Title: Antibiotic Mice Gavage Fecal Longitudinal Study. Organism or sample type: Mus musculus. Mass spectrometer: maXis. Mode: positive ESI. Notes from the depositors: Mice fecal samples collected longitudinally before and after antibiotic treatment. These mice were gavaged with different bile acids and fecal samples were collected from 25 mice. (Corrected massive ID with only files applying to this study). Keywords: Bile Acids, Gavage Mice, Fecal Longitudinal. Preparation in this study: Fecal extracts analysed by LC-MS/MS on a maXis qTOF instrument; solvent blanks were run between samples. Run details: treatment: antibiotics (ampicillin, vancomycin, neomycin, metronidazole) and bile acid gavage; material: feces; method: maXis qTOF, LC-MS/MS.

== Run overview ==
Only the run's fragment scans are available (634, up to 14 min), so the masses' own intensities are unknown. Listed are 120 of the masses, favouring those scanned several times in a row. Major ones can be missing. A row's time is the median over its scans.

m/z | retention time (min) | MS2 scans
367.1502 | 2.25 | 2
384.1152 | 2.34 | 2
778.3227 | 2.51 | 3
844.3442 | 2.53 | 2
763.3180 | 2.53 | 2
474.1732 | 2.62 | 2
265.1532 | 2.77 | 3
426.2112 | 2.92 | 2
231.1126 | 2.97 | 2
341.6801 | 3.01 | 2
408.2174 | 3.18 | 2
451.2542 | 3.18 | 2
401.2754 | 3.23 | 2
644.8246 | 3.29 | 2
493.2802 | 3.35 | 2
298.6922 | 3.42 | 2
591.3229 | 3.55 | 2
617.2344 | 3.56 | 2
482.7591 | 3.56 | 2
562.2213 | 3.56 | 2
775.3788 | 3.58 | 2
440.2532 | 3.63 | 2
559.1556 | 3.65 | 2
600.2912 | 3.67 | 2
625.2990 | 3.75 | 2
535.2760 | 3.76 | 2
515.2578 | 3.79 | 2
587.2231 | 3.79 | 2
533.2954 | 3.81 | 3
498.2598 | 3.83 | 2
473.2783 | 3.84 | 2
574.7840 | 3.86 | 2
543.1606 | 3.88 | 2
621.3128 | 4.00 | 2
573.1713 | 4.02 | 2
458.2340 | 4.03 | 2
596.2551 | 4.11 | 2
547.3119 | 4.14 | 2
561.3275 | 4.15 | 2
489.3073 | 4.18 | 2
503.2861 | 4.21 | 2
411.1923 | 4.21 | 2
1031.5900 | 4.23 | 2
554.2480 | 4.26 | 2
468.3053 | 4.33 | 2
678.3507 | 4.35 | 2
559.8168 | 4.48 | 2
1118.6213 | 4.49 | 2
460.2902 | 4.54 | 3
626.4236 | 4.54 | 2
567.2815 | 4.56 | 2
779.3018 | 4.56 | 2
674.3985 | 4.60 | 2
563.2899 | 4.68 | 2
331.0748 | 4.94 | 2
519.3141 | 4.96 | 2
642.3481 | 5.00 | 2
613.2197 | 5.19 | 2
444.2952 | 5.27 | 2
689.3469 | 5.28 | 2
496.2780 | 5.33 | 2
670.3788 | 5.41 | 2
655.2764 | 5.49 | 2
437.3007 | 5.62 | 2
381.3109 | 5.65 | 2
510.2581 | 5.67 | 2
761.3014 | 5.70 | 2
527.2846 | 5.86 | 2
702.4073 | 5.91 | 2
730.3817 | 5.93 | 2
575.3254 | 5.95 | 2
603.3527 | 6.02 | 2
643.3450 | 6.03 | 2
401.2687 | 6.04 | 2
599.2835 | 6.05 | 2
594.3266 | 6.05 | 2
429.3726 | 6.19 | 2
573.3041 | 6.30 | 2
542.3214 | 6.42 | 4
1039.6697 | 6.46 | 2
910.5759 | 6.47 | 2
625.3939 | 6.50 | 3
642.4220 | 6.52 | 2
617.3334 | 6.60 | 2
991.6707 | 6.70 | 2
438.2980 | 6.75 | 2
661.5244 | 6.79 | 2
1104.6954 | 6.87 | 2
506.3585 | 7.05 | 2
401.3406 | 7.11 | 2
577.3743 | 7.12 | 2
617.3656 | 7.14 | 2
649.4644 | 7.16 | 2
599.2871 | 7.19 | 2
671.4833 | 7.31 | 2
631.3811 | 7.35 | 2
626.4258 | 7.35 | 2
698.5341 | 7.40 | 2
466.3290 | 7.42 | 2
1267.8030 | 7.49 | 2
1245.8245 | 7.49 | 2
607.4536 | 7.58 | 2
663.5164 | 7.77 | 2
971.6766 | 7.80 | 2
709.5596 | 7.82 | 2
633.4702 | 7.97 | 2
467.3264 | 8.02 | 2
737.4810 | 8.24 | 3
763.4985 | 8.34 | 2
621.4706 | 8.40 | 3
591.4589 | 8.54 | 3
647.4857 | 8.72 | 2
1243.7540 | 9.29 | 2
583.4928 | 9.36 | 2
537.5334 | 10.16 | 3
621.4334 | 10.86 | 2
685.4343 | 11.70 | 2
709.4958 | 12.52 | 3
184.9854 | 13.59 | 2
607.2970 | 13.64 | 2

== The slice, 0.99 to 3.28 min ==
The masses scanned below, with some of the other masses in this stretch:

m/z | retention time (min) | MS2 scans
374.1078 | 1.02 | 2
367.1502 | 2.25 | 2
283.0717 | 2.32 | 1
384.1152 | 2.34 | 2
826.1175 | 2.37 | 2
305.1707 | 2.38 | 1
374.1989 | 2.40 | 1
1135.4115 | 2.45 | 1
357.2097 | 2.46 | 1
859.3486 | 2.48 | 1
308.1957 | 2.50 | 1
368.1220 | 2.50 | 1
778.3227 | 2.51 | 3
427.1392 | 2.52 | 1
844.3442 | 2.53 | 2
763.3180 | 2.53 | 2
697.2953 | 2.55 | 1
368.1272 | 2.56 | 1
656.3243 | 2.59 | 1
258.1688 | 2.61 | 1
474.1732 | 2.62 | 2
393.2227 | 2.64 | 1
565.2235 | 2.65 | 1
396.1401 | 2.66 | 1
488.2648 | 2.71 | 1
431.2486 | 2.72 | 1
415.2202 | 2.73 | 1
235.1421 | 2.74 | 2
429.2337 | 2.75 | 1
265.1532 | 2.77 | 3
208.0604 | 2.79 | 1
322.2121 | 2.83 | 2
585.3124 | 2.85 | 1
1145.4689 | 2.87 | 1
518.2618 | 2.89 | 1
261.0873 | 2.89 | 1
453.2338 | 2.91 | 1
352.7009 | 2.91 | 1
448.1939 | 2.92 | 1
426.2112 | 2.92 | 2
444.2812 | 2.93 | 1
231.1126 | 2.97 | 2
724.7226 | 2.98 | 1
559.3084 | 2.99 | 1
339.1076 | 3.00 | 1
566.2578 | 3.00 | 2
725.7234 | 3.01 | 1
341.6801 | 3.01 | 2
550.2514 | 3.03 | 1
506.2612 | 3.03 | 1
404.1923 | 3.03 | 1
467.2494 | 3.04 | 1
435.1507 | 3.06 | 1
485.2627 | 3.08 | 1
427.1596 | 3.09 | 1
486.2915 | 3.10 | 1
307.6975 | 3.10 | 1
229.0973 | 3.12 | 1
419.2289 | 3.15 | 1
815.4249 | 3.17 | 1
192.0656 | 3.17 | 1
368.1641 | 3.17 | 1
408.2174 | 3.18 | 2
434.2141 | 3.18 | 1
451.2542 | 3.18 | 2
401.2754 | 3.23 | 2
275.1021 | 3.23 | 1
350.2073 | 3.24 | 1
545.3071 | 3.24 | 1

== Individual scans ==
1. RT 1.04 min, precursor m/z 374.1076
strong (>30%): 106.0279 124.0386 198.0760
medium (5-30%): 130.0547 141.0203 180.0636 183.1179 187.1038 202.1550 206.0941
Ion C15H20NO10+, likely [M+H]+ of C15H19NO10; structure open. Estimated probability 0.91. Class: Organooxygen compounds.
Ranked candidates for C15H19NO10 [M+H]+: O=C(OCC(O)COC1OC(C(=O)O)C(O)C(O)C1O)c1cccnc1 (in silico) 15%; O=C(OCC(CO)OC1OC(C(=O)O)C(O)C(O)C1O)c1cccnc1 (in silico) 6%; other 79%
Assigned peaks: 106.0279 C6H4NO+; 124.0386 C6H6NO2+; 198.0760 C9H12NO4+

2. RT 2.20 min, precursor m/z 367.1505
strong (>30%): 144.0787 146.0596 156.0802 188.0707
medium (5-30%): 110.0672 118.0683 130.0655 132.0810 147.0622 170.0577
[M+H]+ of C17H22N2O7; probably 1-beta-D-Glucopyranosyl-L-tryptophan, NC(Cc1cn(C2OC(CO)C(O)C(O)C2O)c2ccccc12)C(=O)O or a near isomer. Estimated probability 0.81. Class: Nucleoside and nucleotide analogues.
Ranked candidates for C17H22N2O7 [M+H]+: 1-beta-D-Glucopyranosyl-L-tryptophan, NC(Cc1cn(C2OC(CO)C(O)C(O)C2O)c2ccccc12)C(=O)O 33%; Tryptophan 2-C-mannoside, NC(Cc1c(C2OC(CO)C(O)C(O)C2O)[nH]c2ccccc12)C(=O)O 25%; NC(Cc1c[nH]c2ccccc12)C(=O)OC1C(O)OC(CO)C(O)C1O 5%; O=C(O)C(Cc1c[nH]c2ccccc12)NC1OC(CO)C(O)C(O)C1O 3%; other 34%
Assigned peaks: 130.0655 C9H8N+; 132.0810 C9H10N+; 146.0596 C9H8NO+; 156.0802 C11H10N+; 170.0577 C8H10O4+•; 188.0707 C11H10NO2+

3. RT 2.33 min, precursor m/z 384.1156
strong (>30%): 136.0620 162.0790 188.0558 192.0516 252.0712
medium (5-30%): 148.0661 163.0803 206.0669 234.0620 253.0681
Level 3: C14H17N5O8 | [M+H]+ | S-N6-succinyladenosine or isomer | O=C(O)CC(Nc1ncnc2c1ncn2C1OC(CO)C(O)C1O)C(=O)O.
Assigned peaks: 136.0620 C5H6N5+; 162.0790 C9H10N2O+•; 192.0516 C7H6N5O2+

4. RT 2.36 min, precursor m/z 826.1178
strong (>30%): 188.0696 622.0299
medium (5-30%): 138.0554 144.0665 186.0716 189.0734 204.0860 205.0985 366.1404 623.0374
Neutral losses: C8H13NO5 to 623.0374. Fragments with one fitting formula: 138.0554 C7H8NO2+. Formula: undetermined. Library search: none.

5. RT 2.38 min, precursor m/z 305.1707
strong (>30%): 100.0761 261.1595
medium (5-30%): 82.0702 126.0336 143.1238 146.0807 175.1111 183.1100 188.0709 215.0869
Fragments with one fitting formula: 146.0807 C6H12NO3+, 100.0761 C5H10NO+. Formula: undetermined. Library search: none.

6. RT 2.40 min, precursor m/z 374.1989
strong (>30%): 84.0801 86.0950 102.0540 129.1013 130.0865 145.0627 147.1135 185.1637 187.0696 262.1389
Fragments with one fitting formula: 130.0865 C6H12NO2+, 102.0540 C4H8NO2+, 84.0801 C5H10N+. Formula: undetermined. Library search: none.

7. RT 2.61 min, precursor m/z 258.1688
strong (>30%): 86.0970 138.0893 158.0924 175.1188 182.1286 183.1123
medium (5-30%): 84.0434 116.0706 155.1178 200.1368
Fragments with one fitting formula: 116.0706 C5H10NO2+, 86.0970 C5H12N+. Formula: undetermined. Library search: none.

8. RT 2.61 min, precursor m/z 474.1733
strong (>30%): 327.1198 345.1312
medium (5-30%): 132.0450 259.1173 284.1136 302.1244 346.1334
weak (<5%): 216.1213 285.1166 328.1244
[M+H]+ of C20H23N7O7, probably Folinic acid, Nc1nc(=O)c2c([nH]1)NCC(CNc1ccc(C(=O)NC(CCC(=O)O)C(=O)O)cc1)N2C=O. Estimated probability 0.74. Class: Carboxylic acids and derivatives.
Ranked candidates for C20H23N7O7 [M+H]+: Folinic acid, Nc1nc(=O)c2c([nH]1)NCC(CNc1ccc(C(=O)NC(CCC(=O)O)C(=O)O)cc1)N2C=O 74%; CN1C(=O)c2nc(N)nc(=O)n2CC1CNc1ccc(C(=O)NC(CCC(=O)O)C(=O)O)cc1 5%; 10-Formyltetrahydrofolate, Nc1nc2c(c(=O)[nH]1)NC(CN(C=O)c1ccc(C(=O)NC(CCC(=O)O)C(=O)O)cc1)CN2 3%; other 18%
Assigned peaks: 132.0450 C8H6NO+; 345.1312 C15H17N6O4+

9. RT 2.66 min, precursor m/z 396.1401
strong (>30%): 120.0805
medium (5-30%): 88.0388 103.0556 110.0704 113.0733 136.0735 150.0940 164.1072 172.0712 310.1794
Fragments with one fitting formula: 164.1072 C10H14NO+, 120.0805 C8H10N+, 110.0704 C5H8N3+, 88.0388 C3H6NO2+. Formula: undetermined. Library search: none.

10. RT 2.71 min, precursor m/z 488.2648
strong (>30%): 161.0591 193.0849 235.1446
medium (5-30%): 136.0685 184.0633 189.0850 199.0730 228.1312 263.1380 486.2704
Formula: undetermined. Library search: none.

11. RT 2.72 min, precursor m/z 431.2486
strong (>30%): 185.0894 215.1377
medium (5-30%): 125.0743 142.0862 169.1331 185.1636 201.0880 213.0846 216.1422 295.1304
Formula: undetermined. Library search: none.

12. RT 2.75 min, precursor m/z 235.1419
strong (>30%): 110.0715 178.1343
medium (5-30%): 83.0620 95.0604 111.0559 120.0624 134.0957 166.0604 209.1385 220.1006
Fragments with one fitting formula: 134.0957 C9H12N+, 111.0559 C5H7N2O+, 95.0604 C5H7N2+. Formula: undetermined. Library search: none.

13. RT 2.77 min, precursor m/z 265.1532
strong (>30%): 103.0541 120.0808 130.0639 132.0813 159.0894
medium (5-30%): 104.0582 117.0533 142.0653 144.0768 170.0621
Ion C14H21N2O3+, likely [M+H]+ of C14H20N2O3; structure open. A better scan would help confirm this. Estimated probability 0.77.
Assigned peaks: 103.0541 C8H7+; 120.0808 C8H10N+; 130.0639 C9H8N+; 132.0813 C9H10N+; 142.0653 C10H8N+

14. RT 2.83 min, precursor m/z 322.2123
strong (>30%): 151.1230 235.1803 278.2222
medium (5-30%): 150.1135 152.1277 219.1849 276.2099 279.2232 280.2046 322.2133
Neutral losses: CO2 to 278.2222. Formula candidates: C17H28N3O3+ 0.86. Top candidate: [M+H]+ of C17H27N3O3. If C17H28N3O3+: fragments: 278.2222 C16H28N3O+, 235.1803 C14H23N2O+, 219.1849 C14H23N2+, 151.1230 C9H15N2+. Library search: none.

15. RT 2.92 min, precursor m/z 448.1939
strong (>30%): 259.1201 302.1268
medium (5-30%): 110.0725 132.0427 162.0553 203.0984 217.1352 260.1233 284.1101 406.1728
[M+H]+ of C19H25N7O6; best candidate, uncertain: NC1=NC2NCC(CNc3ccc(C(=O)NC(CCC(=O)O)C(=O)O)cc3)NC2C(=O)N1. Estimated probability 0.54. Class: Carboxylic acids and derivatives. A better scan would help confirm this.
Ranked candidates for C19H25N7O6 [M+H]+: NC1=NC2NCC(CNc3ccc(C(=O)NC(CCC(=O)O)C(=O)O)cc3)NC2C(=O)N1 54%; other 46%
Assigned peaks: 132.0427 C6H4N4+•; 162.0553 C9H8NO2+; 284.1101 C9H14N7O4+; 406.1728 C18H24N5O6+ loss of CH2N2

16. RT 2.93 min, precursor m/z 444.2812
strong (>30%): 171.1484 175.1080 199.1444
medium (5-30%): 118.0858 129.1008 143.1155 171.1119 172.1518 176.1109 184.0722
Ion C20H38N5O6+, likely [M+H]+ of C20H37N5O6; structure open. Estimated probability 0.88.
Ranked candidates for C20H37N5O6 [M+H]+: CC(NC(=O)C(NC(=O)C(N)C(C)C)C(C)C)C(=O)NCC(=O)NC(C(=O)O)C(C)C (in silico) 19%; other 81%
Assigned peaks: 118.0858 C5H12NO2+; 171.1119 C8H15N2O2+; 171.1484 C9H19N2O+; 175.1080 C7H15N2O3+; 199.1444 C10H19N2O2+

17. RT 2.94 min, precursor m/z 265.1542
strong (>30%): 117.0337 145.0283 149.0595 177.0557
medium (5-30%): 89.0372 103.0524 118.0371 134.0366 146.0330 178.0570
[M+H]+ of C14H20N2O3, probably Feruloylputrescine, COc1cc(C=CC(=O)NCCCCN)ccc1O. Estimated probability 0.75. Class: Cinnamic acids and derivatives.
Ranked candidates for C14H20N2O3 [M+H]+: Feruloylputrescine, COc1cc(C=CC(=O)NCCCCN)ccc1O 75%; other 25%
Assigned peaks: 117.0337 C8H5O+; 134.0366 C8H6O2+•; 145.0283 C9H5O2+; 149.0595 C9H9O2+ from *C=Cc1ccc(O)c(OC)c1

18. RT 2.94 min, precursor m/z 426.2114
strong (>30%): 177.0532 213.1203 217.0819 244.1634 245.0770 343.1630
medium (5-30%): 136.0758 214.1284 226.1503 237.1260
Fragments with one fitting formula: 136.0758 C8H10NO+. Formula: undetermined. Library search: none.

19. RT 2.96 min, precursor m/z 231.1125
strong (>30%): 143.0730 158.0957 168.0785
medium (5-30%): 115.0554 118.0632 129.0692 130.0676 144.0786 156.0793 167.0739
C13H14N2O2, seen as [M+H]+. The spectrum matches Tetrahydroharman-3-carboxylic acid, CC1NC(C(=O)O)Cc2c1[nH]c1ccccc21 (MSI level 2).
Assigned peaks: 129.0692 C10H9+; 143.0730 C10H9N+•; 158.0957 C11H12N+ loss of C2H3NO2

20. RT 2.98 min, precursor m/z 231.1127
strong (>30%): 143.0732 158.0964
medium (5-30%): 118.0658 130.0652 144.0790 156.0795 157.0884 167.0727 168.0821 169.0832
Level 3: C13H14N2O2 | [M+H]+ | Tetrahydroharman-3-carboxylic acid or isomer | CC1NC(C(=O)O)Cc2c1[nH]c1ccccc21. Class: Alkaloids and derivatives / Harmala alkaloids.
Assigned peaks: 118.0658 C8H8N+; 130.0652 C9H8N+; 143.0732 C10H9N+•; 157.0884 C11H11N+•; 158.0964 C11H12N+ loss of C2H3NO2; 167.0727 C12H9N+•

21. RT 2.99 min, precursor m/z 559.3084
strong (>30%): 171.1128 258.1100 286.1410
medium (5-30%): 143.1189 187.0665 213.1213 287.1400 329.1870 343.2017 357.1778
Ion C24H43N6O9+, likely [M+H]+ of C24H42N6O9; structure open. Estimated probability 0.91. Class: Carboxylic acids and derivatives.
Assigned peaks: 171.1128 C8H15N2O2+; 213.1213 C8H15N5O2+•; 287.1400 C16H19N2O3+

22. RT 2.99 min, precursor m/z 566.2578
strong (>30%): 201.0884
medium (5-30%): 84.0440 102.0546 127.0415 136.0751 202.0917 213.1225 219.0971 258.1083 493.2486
Fragments with one fitting formula: 102.0546 C4H8NO2+, 84.0440 C4H6NO+. Formula: undetermined. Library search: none.

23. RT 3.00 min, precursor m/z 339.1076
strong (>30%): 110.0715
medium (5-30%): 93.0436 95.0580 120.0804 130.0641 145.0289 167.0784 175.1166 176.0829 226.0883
Ion C16H19O8+, likely [M+H]+ of C16H18O8; structure open. A better scan would help confirm this. Estimated probability 0.73.
Assigned peaks: 145.0289 C9H5O2+; 176.0829 C11H12O2+•

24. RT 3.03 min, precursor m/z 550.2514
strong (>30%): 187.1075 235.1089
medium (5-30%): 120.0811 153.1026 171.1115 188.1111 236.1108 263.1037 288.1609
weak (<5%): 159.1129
Ion C25H36N5O9+, likely [M+H]+ of C25H35N5O9; structure open. Estimated probability 0.95. Class: Polypeptides.
Ranked candidates for C25H35N5O9 [M+H]+: CC(NC(=O)C1CCCN1C(=O)C(NC(=O)C(Cc1ccccc1)NC(=O)C(N)CC(=O)O)C(C)O)C(=O)O (in silico) 21%; other 79%
Assigned peaks: 120.0811 C8H10N+; 153.1026 C8H13N2O+; 159.1129 C7H15N2O2+; 187.1075 C8H15N2O3+; 235.1089 C12H15N2O3+; 263.1037 C13H15N2O4+

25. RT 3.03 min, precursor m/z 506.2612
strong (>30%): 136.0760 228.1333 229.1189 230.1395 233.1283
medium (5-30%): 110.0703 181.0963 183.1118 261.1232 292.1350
Ion formula probably C24H36N5O7+. Estimated probability 0.55.
Ranked candidates for C24H35N5O7 [M+H]+: CC(C)C(NC(=O)C(CCC(N)=O)NC(=O)C(Cc1ccc(O)cc1)NC(=O)C1CCCN1)C(=O)O (in silico) 9%; CC(C)C(NC(=O)C(CCC(N)=O)NC(=O)C(N)Cc1ccc(O)cc1)C(=O)N1CCCC1C(=O)O 5%; other 86%
Assigned peaks: 110.0703 C5H8N3+; 136.0760 C8H10NO+; 181.0963 C9H13N2O2+; 183.1118 C9H15N2O2+; 228.1333 C10H18N3O3+; 229.1189 C10H17N2O4+; 233.1283 C13H17N2O2+; 261.1232 C14H17N2O3+

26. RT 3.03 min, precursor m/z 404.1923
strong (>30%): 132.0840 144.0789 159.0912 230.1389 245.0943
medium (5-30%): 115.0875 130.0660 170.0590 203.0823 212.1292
Ion formula probably C19H26N5O5+. Estimated probability 0.64.
Ranked candidates for C19H25N5O5 [M+H]+: CC(NC(=O)C(CCC(N)=O)NC(=O)C(N)Cc1c[nH]c2ccccc12)C(=O)O 5%; CC(NC(=O)C(N)Cc1c[nH]c2ccccc12)C(=O)NC(C)C(=O)NCC(=O)O (in silico) 4%; CC(NC(=O)C(Cc1c[nH]c2ccccc12)NC(=O)C(N)CCC(N)=O)C(=O)O 3%; other 88%
Assigned peaks: 130.0660 C9H8N+; 159.0912 C10H11N2+; 170.0590 C11H8NO+; 203.0823 C11H11N2O2+; 212.1292 C14H16N2+•

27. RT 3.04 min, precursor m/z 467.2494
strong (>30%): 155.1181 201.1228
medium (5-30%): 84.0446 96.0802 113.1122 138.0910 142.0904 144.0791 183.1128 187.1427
Fragments with one fitting formula: 155.1181 C8H15N2O+, 96.0802 C6H10N+, 84.0446 C4H6NO+. Formula: undetermined. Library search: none.

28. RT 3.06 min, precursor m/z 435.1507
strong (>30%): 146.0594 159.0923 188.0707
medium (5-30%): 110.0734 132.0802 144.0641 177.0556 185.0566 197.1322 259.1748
Fragments with one fitting formula: 132.0802 C9H10N+. Formula: undetermined. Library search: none.

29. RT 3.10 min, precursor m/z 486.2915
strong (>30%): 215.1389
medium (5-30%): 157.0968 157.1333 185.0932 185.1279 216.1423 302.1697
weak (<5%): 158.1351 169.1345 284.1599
Ion C22H40N5O7+, likely [M+H]+ of C22H39N5O7; structure open. Estimated probability 0.99. Class: Polypeptides.
Ranked candidates for C22H39N5O7 [M+H]+: CC(C)CC(N)C(=O)NC(C)C(=O)NC(CO)C(=O)N1CCCC1C(=O)NC(C(=O)O)C(C)C (in silico) 9%; CC(C)CC(NC(=O)C(C)N)C(=O)NC(CO)C(=O)N1CCCC1C(=O)NC(C(=O)O)C(C)C (in silico) 3%; other 88%
Assigned peaks: 157.0968 C7H13N2O2+; 157.1333 C8H17N2O+; 185.1279 C9H17N2O2+; 215.1389 C10H19N2O3+; 302.1697 C13H24N3O5+

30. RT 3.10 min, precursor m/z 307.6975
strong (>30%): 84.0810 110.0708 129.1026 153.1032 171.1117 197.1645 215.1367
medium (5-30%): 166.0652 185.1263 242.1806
Fragments with one fitting formula: 84.0810 C5H10N+. Formula: undetermined. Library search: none.

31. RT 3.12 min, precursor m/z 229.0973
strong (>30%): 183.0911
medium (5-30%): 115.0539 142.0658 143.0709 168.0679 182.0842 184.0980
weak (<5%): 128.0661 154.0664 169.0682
[M+H]+ of C13H12N2O2; best candidate, uncertain: CC1=NC(C(=O)O)Cc2c1[nH]c1ccccc21. Estimated probability 0.70.
Ranked candidates for C13H12N2O2 [M+H]+: CC1=NC(C(=O)O)Cc2c1[nH]c1ccccc21 70%; other 30%
Assigned peaks: 115.0539 C9H7+; 142.0658 C10H8N+ loss of C3H5NO2; 182.0842 C12H10N2+•; 183.0911 C12H11N2+ loss of CH2O2; 184.0980 C12H12N2+•

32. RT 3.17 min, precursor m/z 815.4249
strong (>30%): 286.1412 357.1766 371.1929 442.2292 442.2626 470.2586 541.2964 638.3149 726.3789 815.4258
Ion formula probably C34H59N10O13+. Estimated probability 0.69.
Assigned peaks: 286.1412 C13H16N7O+; 726.3789 C31H52N9O11+ loss of C3H7NO2; 815.4258 C34H59N10O13+ (precursor)

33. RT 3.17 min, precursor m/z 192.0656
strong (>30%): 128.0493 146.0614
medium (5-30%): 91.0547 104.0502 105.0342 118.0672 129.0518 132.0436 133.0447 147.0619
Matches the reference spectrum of (2-oxo-2,3-dihydro-1H-indol-3-yl)acetic acid. Formula C10H9NO3, ion [M+H]+, structure O=C(O)CC1C(=O)Nc2ccccc21. The isomer 2-oxo-1,2,3,4-tetrahydroquinoline-4-carboxylic acid (O=C1CC(C(=O)O)c2ccccc2N1) fits about as well. Class: Organoheterocyclic compounds > Indoles and derivatives.
Assigned peaks: 91.0547 C7H7+; 104.0502 C7H6N+ loss of C3H4O3; 128.0493 C9H6N+ loss of CH2O2 + H2O; 132.0436 C8H6NO+ loss of C2H4O2

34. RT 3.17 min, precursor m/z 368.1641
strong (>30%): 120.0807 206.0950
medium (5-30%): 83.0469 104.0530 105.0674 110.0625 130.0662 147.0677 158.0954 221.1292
Fragments with one fitting formula: 158.0954 C11H12N+, 120.0807 C8H10N+. Formula: undetermined. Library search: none.

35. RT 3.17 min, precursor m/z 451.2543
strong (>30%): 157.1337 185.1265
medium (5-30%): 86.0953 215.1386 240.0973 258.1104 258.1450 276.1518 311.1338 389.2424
Fragments with one fitting formula: 157.1337 C8H17N2O+, 86.0953 C5H12N+. Formula: undetermined. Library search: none.

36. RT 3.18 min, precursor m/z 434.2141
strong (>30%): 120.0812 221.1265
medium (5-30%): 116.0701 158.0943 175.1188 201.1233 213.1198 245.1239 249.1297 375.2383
Fragments with one fitting formula: 120.0812 C8H10N+, 116.0701 C5H10NO2+. Formula: undetermined. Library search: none.

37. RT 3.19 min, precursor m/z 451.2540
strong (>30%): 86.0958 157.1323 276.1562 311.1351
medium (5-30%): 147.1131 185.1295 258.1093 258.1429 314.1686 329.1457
Fragments with one fitting formula: 86.0958 C5H12N+. Formula: undetermined. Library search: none.

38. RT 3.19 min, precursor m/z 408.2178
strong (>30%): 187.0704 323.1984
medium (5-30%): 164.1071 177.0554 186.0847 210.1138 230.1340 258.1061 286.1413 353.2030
Fragments with one fitting formula: 164.1071 C10H14NO+. Formula: undetermined. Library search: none.

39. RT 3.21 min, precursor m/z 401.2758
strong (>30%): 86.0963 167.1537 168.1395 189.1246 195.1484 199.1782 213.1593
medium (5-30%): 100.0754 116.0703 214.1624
Ion formula probably C19H37N4O5+. Estimated probability 0.55.
Assigned peaks: 86.0963 C5H12N+; 100.0754 C5H10NO+; 116.0703 C5H10NO2+; 167.1537 C10H19N2+; 189.1246 C11H15N3+•; 195.1484 C11H19N2O+; 213.1593 C11H21N2O2+

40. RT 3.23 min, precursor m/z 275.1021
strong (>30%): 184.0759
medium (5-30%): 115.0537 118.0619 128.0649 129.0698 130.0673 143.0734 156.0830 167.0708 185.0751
Formula candidates: C14H15N2O4+ 0.75. Top candidate: [M+H]+ of C14H14N2O4. If C14H15N2O4+: fragments: 184.0759 C12H10NO+, 167.0708 C9H11O3+, 129.0698 C10H9+, 115.0537 C9H7+. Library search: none.

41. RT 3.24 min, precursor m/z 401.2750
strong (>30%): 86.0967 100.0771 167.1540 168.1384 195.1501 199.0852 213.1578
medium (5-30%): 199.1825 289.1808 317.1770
Fragments with one fitting formula: 168.1384 C10H18NO+, 167.1540 C10H19N2+, 86.0967 C5H12N+. Formula: undetermined. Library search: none.

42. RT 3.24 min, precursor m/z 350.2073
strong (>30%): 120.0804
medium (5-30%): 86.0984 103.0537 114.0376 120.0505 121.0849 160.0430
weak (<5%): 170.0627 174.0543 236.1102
Ion C18H28N3O4+, likely [M+H]+ of C18H27N3O4; structure open. Estimated probability 0.93.
Ranked candidates for C18H27N3O4 [M+H]+: Phe-Ala-Ile, CCC(C)C(NC(=O)C(C)NC(=O)C(N)Cc1ccccc1)C(=O)O 32%; Phe-Leu-Ala, CC(C)CC(NC(=O)C(N)Cc1ccccc1)C(=O)NC(C)C(=O)O 11%; Phe-Ile-Ala, CCC(C)C(NC(=O)C(N)Cc1ccccc1)C(=O)NC(C)C(=O)O 8%; Phe-Ala-Leu, CC(C)CC(NC(=O)C(C)NC(=O)C(N)Cc1ccccc1)C(=O)O 6%; other 43%
Assigned peaks: 103.0537 C8H7+; 120.0804 C8H10N+; 174.0543 C10H8NO2+

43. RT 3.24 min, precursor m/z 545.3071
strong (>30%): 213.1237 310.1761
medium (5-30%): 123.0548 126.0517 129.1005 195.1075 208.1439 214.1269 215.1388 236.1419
Ion C27H41N6O6+, likely [M+H]+ of C27H40N6O6; structure open. Estimated probability 0.73.
Assigned peaks: 123.0548 C6H7N2O+; 195.1075 C5H15N4O4+; 208.1439 C11H18N3O+; 213.1237 C10H17N2O3+; 215.1388 C10H19N2O3+; 236.1419 C17H18N+; 310.1761 C15H24N3O4+

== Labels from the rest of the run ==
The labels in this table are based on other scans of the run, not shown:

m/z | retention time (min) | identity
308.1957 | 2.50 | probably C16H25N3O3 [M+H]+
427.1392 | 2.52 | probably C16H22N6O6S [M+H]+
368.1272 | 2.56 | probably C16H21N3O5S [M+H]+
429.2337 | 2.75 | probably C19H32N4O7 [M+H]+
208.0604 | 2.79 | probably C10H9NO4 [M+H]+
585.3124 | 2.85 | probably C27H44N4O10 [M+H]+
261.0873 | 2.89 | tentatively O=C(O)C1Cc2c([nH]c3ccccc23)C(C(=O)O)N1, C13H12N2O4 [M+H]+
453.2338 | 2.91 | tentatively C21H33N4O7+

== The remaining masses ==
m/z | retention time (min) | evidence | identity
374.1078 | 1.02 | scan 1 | probably C15H19NO10 [M+H]+
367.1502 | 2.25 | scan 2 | likely 1-beta-D-Glucopyranosyl-L-tryptophan or an isomer, C17H22N2O7 [M+H]+
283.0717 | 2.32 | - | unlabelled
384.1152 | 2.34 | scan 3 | tentatively S-N6-succinyladenosine or an isomer, C14H17N5O8 [M+H]+
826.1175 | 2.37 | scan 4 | unlabelled
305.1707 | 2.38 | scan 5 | unlabelled
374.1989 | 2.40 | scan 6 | unlabelled
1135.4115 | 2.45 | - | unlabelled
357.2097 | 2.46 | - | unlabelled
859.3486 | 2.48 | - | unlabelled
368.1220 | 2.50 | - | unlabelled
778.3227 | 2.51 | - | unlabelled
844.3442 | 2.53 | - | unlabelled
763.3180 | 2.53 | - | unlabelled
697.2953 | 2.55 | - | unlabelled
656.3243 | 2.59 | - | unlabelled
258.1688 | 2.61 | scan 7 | unlabelled
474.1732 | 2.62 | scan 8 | likely Folinic acid, C20H23N7O7 [M+H]+
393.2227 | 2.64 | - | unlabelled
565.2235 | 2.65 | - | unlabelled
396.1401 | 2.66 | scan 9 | unlabelled
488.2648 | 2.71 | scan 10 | unlabelled
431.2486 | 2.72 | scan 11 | unlabelled
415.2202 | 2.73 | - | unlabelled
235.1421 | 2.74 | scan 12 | unlabelled
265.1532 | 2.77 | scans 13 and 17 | likely Feruloylputrescine, C14H20N2O3 [M+H]+
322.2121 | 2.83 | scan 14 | unlabelled
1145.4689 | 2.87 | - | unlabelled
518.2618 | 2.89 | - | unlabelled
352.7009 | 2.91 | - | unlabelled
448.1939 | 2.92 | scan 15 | tentatively NC1=NC2NCC(CNc3ccc(C(=O)NC(CCC(=O)O)C(=O)O)cc3)NC2C(=O)N1, C19H25N7O6 [M+H]+
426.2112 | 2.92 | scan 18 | unlabelled
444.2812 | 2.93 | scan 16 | probably C20H37N5O6 [M+H]+
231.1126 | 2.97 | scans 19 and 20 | putatively Tetrahydroharman-3-carboxylic acid, C13H14N2O2 [M+H]+
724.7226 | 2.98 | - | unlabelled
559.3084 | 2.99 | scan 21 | probably C24H42N6O9 [M+H]+
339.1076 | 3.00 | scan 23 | probably C16H18O8 [M+H]+
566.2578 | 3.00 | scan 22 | unlabelled
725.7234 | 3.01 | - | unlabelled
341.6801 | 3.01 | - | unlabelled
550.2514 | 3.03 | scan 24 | probably C25H35N5O9 [M+H]+
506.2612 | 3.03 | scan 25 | tentatively C24H36N5O7+
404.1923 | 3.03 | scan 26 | tentatively C19H26N5O5+
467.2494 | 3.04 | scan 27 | unlabelled
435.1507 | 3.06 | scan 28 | unlabelled
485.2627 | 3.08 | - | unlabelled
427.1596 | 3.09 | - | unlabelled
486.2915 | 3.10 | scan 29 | probably C22H39N5O7 [M+H]+
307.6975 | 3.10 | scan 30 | unlabelled
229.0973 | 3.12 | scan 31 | tentatively CC1=NC(C(=O)O)Cc2c1[nH]c1ccccc21, C13H12N2O2 [M+H]+
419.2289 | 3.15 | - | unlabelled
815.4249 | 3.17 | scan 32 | tentatively C34H59N10O13+
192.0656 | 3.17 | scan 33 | putatively (2-oxo-2,3-dihydro-1H-indol-3-yl)acetic acid or an isomer, C10H9NO3 [M+H]+
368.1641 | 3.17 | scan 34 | unlabelled
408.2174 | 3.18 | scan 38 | unlabelled
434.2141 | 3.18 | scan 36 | unlabelled
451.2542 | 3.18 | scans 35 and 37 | unlabelled
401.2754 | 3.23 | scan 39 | tentatively C19H37N4O5+
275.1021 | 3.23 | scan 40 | unlabelled
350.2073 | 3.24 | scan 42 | probably C18H27N3O4 [M+H]+
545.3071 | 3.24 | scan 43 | probably C27H40N6O6 [M+H]+